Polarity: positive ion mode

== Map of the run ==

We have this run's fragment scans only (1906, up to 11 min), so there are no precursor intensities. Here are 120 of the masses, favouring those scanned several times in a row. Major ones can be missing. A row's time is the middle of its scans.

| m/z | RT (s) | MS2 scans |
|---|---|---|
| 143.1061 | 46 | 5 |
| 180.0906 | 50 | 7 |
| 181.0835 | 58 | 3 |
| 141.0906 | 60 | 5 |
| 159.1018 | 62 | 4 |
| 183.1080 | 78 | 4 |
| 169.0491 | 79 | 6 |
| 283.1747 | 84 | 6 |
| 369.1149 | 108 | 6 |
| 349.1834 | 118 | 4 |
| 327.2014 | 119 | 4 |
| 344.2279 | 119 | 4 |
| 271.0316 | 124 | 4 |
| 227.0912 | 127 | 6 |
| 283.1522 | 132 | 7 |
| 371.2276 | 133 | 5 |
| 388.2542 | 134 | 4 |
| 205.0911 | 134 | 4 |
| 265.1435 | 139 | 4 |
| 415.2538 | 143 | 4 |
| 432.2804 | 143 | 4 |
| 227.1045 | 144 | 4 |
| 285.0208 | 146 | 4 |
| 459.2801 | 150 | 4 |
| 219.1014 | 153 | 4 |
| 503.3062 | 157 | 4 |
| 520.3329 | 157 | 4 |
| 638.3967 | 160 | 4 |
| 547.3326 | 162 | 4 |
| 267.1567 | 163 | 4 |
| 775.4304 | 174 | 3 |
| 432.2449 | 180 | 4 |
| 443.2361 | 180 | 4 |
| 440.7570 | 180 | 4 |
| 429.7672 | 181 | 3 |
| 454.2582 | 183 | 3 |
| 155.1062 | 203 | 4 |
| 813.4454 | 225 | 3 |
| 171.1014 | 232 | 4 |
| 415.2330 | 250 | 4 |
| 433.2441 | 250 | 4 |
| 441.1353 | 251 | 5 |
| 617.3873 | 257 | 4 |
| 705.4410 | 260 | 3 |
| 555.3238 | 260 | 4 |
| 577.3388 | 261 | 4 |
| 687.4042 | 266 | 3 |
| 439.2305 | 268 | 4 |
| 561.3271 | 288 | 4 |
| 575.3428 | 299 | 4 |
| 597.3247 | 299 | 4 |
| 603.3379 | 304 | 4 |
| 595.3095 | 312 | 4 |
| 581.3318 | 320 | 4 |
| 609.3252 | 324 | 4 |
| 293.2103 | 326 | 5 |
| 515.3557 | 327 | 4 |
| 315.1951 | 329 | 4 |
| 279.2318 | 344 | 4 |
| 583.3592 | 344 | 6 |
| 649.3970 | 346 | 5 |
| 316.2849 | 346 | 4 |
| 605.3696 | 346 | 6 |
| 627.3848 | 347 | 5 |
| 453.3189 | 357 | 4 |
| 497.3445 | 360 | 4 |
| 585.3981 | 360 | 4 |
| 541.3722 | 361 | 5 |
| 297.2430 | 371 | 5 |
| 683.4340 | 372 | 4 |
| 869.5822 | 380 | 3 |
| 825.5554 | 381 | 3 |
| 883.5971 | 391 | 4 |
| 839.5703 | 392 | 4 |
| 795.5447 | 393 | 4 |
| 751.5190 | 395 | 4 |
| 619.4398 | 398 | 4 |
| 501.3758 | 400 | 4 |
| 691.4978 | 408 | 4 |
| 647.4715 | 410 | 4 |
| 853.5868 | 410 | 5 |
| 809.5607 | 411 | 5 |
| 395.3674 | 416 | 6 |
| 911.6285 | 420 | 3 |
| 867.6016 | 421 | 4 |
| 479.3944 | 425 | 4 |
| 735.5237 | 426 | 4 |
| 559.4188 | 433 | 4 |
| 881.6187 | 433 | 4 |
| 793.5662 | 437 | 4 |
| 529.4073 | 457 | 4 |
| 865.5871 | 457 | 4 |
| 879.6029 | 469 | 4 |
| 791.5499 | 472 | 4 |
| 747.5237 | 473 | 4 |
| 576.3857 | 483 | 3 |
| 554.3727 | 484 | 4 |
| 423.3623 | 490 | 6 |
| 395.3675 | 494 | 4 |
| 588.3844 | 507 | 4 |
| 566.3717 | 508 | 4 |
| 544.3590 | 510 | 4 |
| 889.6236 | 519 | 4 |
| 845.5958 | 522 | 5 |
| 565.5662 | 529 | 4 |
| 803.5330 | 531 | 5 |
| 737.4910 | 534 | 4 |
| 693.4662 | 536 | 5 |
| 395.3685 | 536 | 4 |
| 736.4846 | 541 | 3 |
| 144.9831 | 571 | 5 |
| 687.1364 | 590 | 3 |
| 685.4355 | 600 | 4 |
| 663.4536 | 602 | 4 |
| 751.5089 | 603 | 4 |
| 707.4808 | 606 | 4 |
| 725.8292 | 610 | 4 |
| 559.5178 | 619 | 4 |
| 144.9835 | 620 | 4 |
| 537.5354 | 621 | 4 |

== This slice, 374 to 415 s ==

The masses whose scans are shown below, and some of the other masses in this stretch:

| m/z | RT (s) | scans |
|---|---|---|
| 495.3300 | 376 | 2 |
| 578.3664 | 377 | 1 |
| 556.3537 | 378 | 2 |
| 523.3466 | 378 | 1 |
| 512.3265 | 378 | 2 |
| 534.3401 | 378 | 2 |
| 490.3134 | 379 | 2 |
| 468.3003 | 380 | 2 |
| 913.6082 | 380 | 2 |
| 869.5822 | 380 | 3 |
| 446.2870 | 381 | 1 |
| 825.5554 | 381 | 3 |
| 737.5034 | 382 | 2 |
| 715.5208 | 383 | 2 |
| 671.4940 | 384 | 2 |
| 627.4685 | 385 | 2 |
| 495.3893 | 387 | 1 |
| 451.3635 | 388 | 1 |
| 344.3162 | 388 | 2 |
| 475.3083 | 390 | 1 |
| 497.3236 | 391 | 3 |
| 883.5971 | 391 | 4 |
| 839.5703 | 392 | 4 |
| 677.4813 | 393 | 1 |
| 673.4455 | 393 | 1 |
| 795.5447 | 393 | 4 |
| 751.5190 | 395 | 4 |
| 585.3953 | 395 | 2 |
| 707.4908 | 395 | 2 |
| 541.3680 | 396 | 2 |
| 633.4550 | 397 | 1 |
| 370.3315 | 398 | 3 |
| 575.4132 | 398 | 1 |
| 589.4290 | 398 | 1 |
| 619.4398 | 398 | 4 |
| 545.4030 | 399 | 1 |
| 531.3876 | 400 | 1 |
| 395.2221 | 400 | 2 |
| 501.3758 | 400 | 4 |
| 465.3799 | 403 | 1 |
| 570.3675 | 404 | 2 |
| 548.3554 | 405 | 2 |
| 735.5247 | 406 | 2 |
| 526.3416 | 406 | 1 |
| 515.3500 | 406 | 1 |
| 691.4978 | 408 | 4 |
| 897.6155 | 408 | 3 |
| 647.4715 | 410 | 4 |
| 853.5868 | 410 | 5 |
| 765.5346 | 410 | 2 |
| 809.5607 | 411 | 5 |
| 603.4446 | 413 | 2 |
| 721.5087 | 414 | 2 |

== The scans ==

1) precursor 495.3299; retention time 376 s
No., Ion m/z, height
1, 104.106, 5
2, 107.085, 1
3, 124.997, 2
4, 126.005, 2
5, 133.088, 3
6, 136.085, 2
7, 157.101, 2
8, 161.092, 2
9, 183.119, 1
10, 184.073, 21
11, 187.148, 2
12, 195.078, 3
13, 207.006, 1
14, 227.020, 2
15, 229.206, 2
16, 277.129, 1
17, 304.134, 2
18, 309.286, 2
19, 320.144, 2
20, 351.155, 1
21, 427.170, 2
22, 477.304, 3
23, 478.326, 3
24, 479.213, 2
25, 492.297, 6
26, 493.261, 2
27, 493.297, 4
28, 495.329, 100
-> Fragments with one fitting formula: 161.092 C6H13N2O3+, 157.101 C12H13+, 107.085 C8H11+, 104.106 C5H14NO+. Possible markers: 104.106 (choline). No formula scored well. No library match.

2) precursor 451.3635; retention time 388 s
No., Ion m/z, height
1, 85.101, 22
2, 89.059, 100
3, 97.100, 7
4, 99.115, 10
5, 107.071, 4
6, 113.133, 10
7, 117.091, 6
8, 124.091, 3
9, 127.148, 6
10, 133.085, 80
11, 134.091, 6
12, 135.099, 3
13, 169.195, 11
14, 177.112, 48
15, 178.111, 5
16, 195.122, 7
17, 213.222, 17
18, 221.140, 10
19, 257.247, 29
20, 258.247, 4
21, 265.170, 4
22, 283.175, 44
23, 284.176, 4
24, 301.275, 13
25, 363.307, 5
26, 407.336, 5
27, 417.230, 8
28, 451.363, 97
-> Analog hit: Laureth-5 | CCCCCCCCCCCCOCCOCCOCCOCCOCCO | [M+H]+ | delta +44.0262 | +C2H4O. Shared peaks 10, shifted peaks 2. Likely C24H50O7, observed as [M+H]+. Treat the relationship as a lead only.
Assigned peaks: 451.363 precursor; 407.336 C22H47O6+ (C2H4O lost); 283.175 C12H27O7+; 195.122 C8H19O5+; 169.195 C12H25+; 127.148 C9H19+; 117.091 C6H13O2+; 113.133 C8H17+; 97.100 C7H13+; 85.101 C6H13+

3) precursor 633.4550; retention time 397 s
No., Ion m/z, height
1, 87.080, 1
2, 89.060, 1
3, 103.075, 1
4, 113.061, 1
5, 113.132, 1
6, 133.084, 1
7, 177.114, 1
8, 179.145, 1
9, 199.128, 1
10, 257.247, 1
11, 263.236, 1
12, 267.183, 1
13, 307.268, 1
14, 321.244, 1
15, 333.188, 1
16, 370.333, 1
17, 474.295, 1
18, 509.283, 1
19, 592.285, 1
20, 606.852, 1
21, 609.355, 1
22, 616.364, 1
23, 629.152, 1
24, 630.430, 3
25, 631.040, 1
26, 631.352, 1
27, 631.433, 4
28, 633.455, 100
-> Fragments with one fitting formula: 113.132 C8H17+, 103.075 C5H11O2+. No formula scored well. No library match.

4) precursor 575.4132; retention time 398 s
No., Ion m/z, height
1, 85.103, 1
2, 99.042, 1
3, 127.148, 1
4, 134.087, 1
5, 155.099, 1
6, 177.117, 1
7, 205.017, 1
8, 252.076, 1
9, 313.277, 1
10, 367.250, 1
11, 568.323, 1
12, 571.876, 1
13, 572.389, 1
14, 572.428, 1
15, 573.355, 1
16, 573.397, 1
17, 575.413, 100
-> Best ion formula, uncertain: C29H60NaO9+. A better scan would help confirm this.

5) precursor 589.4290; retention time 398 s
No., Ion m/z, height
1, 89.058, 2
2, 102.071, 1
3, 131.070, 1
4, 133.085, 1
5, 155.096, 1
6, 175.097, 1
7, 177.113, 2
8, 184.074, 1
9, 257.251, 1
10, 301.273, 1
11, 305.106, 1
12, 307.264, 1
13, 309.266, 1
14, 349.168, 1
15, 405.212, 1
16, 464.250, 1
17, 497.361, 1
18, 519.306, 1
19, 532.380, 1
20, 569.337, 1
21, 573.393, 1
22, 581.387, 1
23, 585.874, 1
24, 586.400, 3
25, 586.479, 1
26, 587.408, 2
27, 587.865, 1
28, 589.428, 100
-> Best ion formula, uncertain: C30H62NaO9+. A better scan would help confirm this.

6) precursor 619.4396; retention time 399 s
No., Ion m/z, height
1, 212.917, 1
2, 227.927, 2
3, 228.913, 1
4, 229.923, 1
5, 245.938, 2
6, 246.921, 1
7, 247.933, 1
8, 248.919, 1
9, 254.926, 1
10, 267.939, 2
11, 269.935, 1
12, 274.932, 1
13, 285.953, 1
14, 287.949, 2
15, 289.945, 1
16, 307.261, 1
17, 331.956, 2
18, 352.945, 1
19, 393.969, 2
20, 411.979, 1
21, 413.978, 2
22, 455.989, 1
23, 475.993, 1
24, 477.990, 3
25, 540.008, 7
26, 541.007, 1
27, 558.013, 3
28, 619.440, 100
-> The ion is C31H64NaO10+. Another ion of the same compound would help confirm this.

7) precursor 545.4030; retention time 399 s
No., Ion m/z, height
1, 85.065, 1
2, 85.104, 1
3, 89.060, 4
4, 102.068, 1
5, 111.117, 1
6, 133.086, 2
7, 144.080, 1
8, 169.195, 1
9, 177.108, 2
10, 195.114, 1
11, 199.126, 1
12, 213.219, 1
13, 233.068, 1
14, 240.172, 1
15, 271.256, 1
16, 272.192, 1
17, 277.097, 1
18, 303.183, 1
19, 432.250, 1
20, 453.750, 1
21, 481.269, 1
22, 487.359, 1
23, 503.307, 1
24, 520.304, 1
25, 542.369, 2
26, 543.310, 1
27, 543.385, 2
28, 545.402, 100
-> Best ion formula, uncertain: C30H57O8+. A better scan would help confirm this.

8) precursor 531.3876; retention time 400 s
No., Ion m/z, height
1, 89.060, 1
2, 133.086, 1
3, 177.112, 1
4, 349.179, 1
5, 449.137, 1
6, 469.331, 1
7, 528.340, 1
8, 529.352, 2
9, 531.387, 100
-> The ion is C27H56NaO8+. Another ion of the same compound would help confirm this.

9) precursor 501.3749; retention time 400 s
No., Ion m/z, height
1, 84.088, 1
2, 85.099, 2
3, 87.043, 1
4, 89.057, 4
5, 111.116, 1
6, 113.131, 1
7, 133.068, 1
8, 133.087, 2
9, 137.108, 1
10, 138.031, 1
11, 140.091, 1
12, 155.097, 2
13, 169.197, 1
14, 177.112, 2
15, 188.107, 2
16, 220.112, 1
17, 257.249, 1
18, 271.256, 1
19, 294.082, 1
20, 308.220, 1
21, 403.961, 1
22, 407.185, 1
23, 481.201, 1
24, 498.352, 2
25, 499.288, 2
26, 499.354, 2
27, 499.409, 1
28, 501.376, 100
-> Best ion formula, uncertain: C26H54NaO7+. A better scan would help confirm this.

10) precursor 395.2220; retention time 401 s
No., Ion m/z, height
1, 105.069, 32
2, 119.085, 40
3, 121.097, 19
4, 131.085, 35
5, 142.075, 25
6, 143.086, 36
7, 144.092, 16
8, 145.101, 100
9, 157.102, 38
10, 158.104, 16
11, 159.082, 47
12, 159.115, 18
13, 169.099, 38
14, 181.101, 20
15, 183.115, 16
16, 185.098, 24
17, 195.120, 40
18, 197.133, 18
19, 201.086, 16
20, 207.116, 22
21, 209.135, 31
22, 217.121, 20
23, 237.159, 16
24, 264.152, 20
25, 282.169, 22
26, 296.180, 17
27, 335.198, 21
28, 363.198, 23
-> The ion is C25H31O4+. A better scan would help confirm this.

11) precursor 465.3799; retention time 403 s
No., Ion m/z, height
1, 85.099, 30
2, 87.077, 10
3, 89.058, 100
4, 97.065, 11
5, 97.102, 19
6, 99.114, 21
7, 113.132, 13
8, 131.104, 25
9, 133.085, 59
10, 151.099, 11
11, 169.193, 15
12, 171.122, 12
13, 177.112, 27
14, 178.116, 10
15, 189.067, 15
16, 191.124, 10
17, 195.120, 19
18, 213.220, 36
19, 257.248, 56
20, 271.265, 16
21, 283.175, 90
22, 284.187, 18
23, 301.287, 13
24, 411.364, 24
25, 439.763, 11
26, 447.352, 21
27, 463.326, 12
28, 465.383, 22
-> The ion is C25H53O7+. A better scan would help confirm this.

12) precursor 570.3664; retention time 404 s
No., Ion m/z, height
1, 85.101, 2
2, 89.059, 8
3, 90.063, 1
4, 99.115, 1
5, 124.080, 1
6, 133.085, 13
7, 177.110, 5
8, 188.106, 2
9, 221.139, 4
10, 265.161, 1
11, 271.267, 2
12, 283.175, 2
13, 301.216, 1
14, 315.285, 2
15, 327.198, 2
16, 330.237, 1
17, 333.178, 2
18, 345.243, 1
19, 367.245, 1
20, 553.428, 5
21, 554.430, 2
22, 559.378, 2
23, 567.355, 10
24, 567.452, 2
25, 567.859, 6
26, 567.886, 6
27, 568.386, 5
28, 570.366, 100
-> Fragments with one fitting formula: 89.059 C4H9O2+, 85.101 C6H13+. Possible markers: 89.059 (polyethylene glycol unit). No formula scored well. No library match.

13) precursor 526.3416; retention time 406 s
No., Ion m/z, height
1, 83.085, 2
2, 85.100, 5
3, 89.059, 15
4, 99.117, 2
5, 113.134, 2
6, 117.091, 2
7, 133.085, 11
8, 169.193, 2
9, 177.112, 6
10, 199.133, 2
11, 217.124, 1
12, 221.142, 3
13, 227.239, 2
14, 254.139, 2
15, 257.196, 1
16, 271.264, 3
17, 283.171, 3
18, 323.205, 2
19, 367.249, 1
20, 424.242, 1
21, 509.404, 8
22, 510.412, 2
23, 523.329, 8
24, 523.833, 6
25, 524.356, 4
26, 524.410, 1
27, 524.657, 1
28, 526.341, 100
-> Fragments with one fitting formula: 99.117 C7H15+, 83.085 C6H11+. No formula scored well. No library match.

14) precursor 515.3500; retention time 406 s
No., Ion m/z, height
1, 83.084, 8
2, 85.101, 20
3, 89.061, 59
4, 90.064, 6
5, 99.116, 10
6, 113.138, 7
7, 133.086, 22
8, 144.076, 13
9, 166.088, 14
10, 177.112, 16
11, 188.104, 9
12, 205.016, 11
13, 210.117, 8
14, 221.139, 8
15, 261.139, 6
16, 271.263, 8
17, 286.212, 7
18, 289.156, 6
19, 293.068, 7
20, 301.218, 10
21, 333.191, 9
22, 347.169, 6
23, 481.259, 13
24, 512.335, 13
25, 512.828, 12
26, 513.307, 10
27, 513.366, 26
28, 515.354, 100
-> Fragments with one fitting formula: 144.076 C5H10N3O2+, 133.086 C6H13O3+, 99.116 C7H15+, 85.101 C6H13+. Possible markers: 133.086 (polyethylene glycol unit). No formula scored well. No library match.

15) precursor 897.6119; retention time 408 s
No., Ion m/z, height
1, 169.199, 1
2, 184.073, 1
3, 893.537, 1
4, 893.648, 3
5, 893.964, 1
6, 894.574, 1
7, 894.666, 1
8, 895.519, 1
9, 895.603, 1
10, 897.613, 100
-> Best ion formula, uncertain: C44H90NaO16+. Another ion of the same compound would help confirm this.

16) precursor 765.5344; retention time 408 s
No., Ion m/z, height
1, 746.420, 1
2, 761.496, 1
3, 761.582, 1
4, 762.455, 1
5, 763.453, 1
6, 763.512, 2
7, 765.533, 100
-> Best ion formula, uncertain: C38H78NaO13+. Another ion of the same compound would help confirm this.

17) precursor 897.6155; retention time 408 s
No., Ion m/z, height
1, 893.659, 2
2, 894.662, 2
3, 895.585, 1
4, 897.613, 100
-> Best ion formula, uncertain: C44H90NaO16+. Another ion of the same compound would help confirm this.

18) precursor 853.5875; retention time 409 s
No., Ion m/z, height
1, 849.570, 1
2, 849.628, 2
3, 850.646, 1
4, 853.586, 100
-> Best ion formula, uncertain: C42H86NaO15+. Another ion of the same compound would help confirm this.

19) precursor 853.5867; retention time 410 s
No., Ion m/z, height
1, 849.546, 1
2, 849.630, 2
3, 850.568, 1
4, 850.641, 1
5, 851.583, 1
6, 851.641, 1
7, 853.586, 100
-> Best ion formula, uncertain: C42H86NaO15+. Another ion of the same compound would help confirm this.

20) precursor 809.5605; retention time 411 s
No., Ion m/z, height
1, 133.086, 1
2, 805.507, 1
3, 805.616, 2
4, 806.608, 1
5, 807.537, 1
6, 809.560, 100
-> Best ion formula, uncertain: C43H83KN2O7P+. Another ion of the same compound would help confirm this.

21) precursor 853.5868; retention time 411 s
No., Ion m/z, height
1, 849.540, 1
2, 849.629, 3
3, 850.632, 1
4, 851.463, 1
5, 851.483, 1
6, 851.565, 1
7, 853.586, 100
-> Best ion formula, uncertain: C42H86NaO15+. Another ion of the same compound would help confirm this.

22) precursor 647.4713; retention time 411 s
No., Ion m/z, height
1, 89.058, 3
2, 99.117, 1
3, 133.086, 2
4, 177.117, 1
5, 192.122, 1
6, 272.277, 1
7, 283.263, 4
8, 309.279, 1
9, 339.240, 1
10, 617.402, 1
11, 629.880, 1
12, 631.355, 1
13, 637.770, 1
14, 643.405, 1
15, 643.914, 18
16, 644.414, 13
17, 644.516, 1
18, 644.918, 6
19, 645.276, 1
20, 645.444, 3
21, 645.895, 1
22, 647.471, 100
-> Fragments with one fitting formula: 133.086 C6H13O3+, 99.117 C7H15+. No formula scored well. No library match.

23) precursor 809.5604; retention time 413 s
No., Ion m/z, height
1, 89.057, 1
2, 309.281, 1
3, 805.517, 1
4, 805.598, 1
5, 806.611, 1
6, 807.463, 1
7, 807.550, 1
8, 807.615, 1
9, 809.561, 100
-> Best ion formula, uncertain: C40H82NaO14+. Another ion of the same compound would help confirm this.

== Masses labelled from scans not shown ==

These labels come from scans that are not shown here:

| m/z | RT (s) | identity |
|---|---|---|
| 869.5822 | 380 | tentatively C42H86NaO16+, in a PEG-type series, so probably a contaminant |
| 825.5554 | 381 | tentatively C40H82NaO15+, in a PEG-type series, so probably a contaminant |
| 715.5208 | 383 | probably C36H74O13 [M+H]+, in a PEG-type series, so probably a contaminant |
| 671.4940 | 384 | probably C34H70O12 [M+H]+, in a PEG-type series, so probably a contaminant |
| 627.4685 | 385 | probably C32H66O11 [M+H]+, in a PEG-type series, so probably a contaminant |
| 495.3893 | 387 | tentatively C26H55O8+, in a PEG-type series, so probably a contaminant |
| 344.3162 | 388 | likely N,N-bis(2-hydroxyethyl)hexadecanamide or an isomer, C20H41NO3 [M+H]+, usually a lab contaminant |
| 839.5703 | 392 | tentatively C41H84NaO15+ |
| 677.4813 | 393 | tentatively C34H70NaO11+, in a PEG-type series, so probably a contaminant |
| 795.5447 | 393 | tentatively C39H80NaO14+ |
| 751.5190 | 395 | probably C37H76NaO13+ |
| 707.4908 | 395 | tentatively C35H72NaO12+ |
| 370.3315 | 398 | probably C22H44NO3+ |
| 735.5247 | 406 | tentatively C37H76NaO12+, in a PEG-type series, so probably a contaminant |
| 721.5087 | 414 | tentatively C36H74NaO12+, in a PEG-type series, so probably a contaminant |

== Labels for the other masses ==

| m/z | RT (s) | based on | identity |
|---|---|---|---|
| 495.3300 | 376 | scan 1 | unassigned |
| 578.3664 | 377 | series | likely a PEG-type polymer or detergent, in a series with steps of C2H4O |
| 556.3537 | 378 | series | likely a PEG-type polymer or detergent, in a series with steps of C2H4O |
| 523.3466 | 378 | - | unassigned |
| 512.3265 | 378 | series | likely a PEG-type polymer or detergent, in a series with steps of C2H4O |
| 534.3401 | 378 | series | likely a PEG-type polymer or detergent, in a series with steps of C2H4O |
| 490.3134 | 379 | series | likely a PEG-type polymer or detergent, in a series with steps of C2H4O |
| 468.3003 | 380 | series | likely a PEG-type polymer or detergent, in a series with steps of C2H4O |
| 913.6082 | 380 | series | likely a PEG-type polymer or detergent, in a series with steps of C2H4O |
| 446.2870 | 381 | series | likely a PEG-type polymer or detergent, in a series with steps of C2H4O |
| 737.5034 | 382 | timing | probably [M+Na]+ of the molecule that gives 715.5208 (C36H74O13), in a PEG-type series, so probably a contaminant |
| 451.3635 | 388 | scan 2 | probably C24H50O7 [M+H]+, in a PEG-type series, so probably a contaminant |
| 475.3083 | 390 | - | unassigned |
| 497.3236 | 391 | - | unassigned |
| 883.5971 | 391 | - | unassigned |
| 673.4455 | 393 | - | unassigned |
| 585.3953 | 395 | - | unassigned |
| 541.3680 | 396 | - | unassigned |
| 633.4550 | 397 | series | likely a PEG-type polymer or detergent, in a series with steps of C2H4O |
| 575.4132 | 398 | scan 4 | tentatively C29H60NaO9+ |
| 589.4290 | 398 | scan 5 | tentatively C30H62NaO9+, in a PEG-type series, so probably a contaminant |
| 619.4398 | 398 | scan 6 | probably C31H64NaO10+ |
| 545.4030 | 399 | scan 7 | tentatively C30H57O8+, in a PEG-type series, so probably a contaminant |
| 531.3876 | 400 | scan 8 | probably C27H56NaO8+ |
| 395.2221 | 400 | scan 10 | probably C25H31O4+ |
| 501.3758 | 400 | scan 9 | tentatively C26H54NaO7+, in a PEG-type series, so probably a contaminant |
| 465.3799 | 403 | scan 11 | probably C25H53O7+ |
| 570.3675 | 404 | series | likely a PEG-type polymer or detergent, in a series with steps of C2H4O |
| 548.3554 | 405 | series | likely a PEG-type polymer or detergent, in a series with steps of C2H4O |
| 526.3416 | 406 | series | likely a PEG-type polymer or detergent, in a series with steps of C2H4O |
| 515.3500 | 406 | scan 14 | unassigned |
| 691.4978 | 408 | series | likely a PEG-type polymer or detergent, in a series with steps of C2H4O |
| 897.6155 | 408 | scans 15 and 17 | tentatively C44H90NaO16+, in a PEG-type series, so probably a contaminant |
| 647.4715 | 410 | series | likely a PEG-type polymer or detergent, in a series with steps of C2H4O |
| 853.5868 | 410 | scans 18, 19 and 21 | tentatively C42H86NaO15+, in a PEG-type series, so probably a contaminant |
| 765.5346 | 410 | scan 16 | tentatively C38H78NaO13+, in a PEG-type series, so probably a contaminant |
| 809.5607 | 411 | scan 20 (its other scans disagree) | tentatively C43H83KN2O7P+ |
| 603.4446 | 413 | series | likely a PEG-type polymer or detergent, in a series with steps of C2H4O |

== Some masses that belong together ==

- At 383 s, 2 masses probably come from one molecule, C36H74O13, in a PEG-type series, so probably a contaminant: 715.5208 [M+H]+ and 737.5034 [M+Na]+.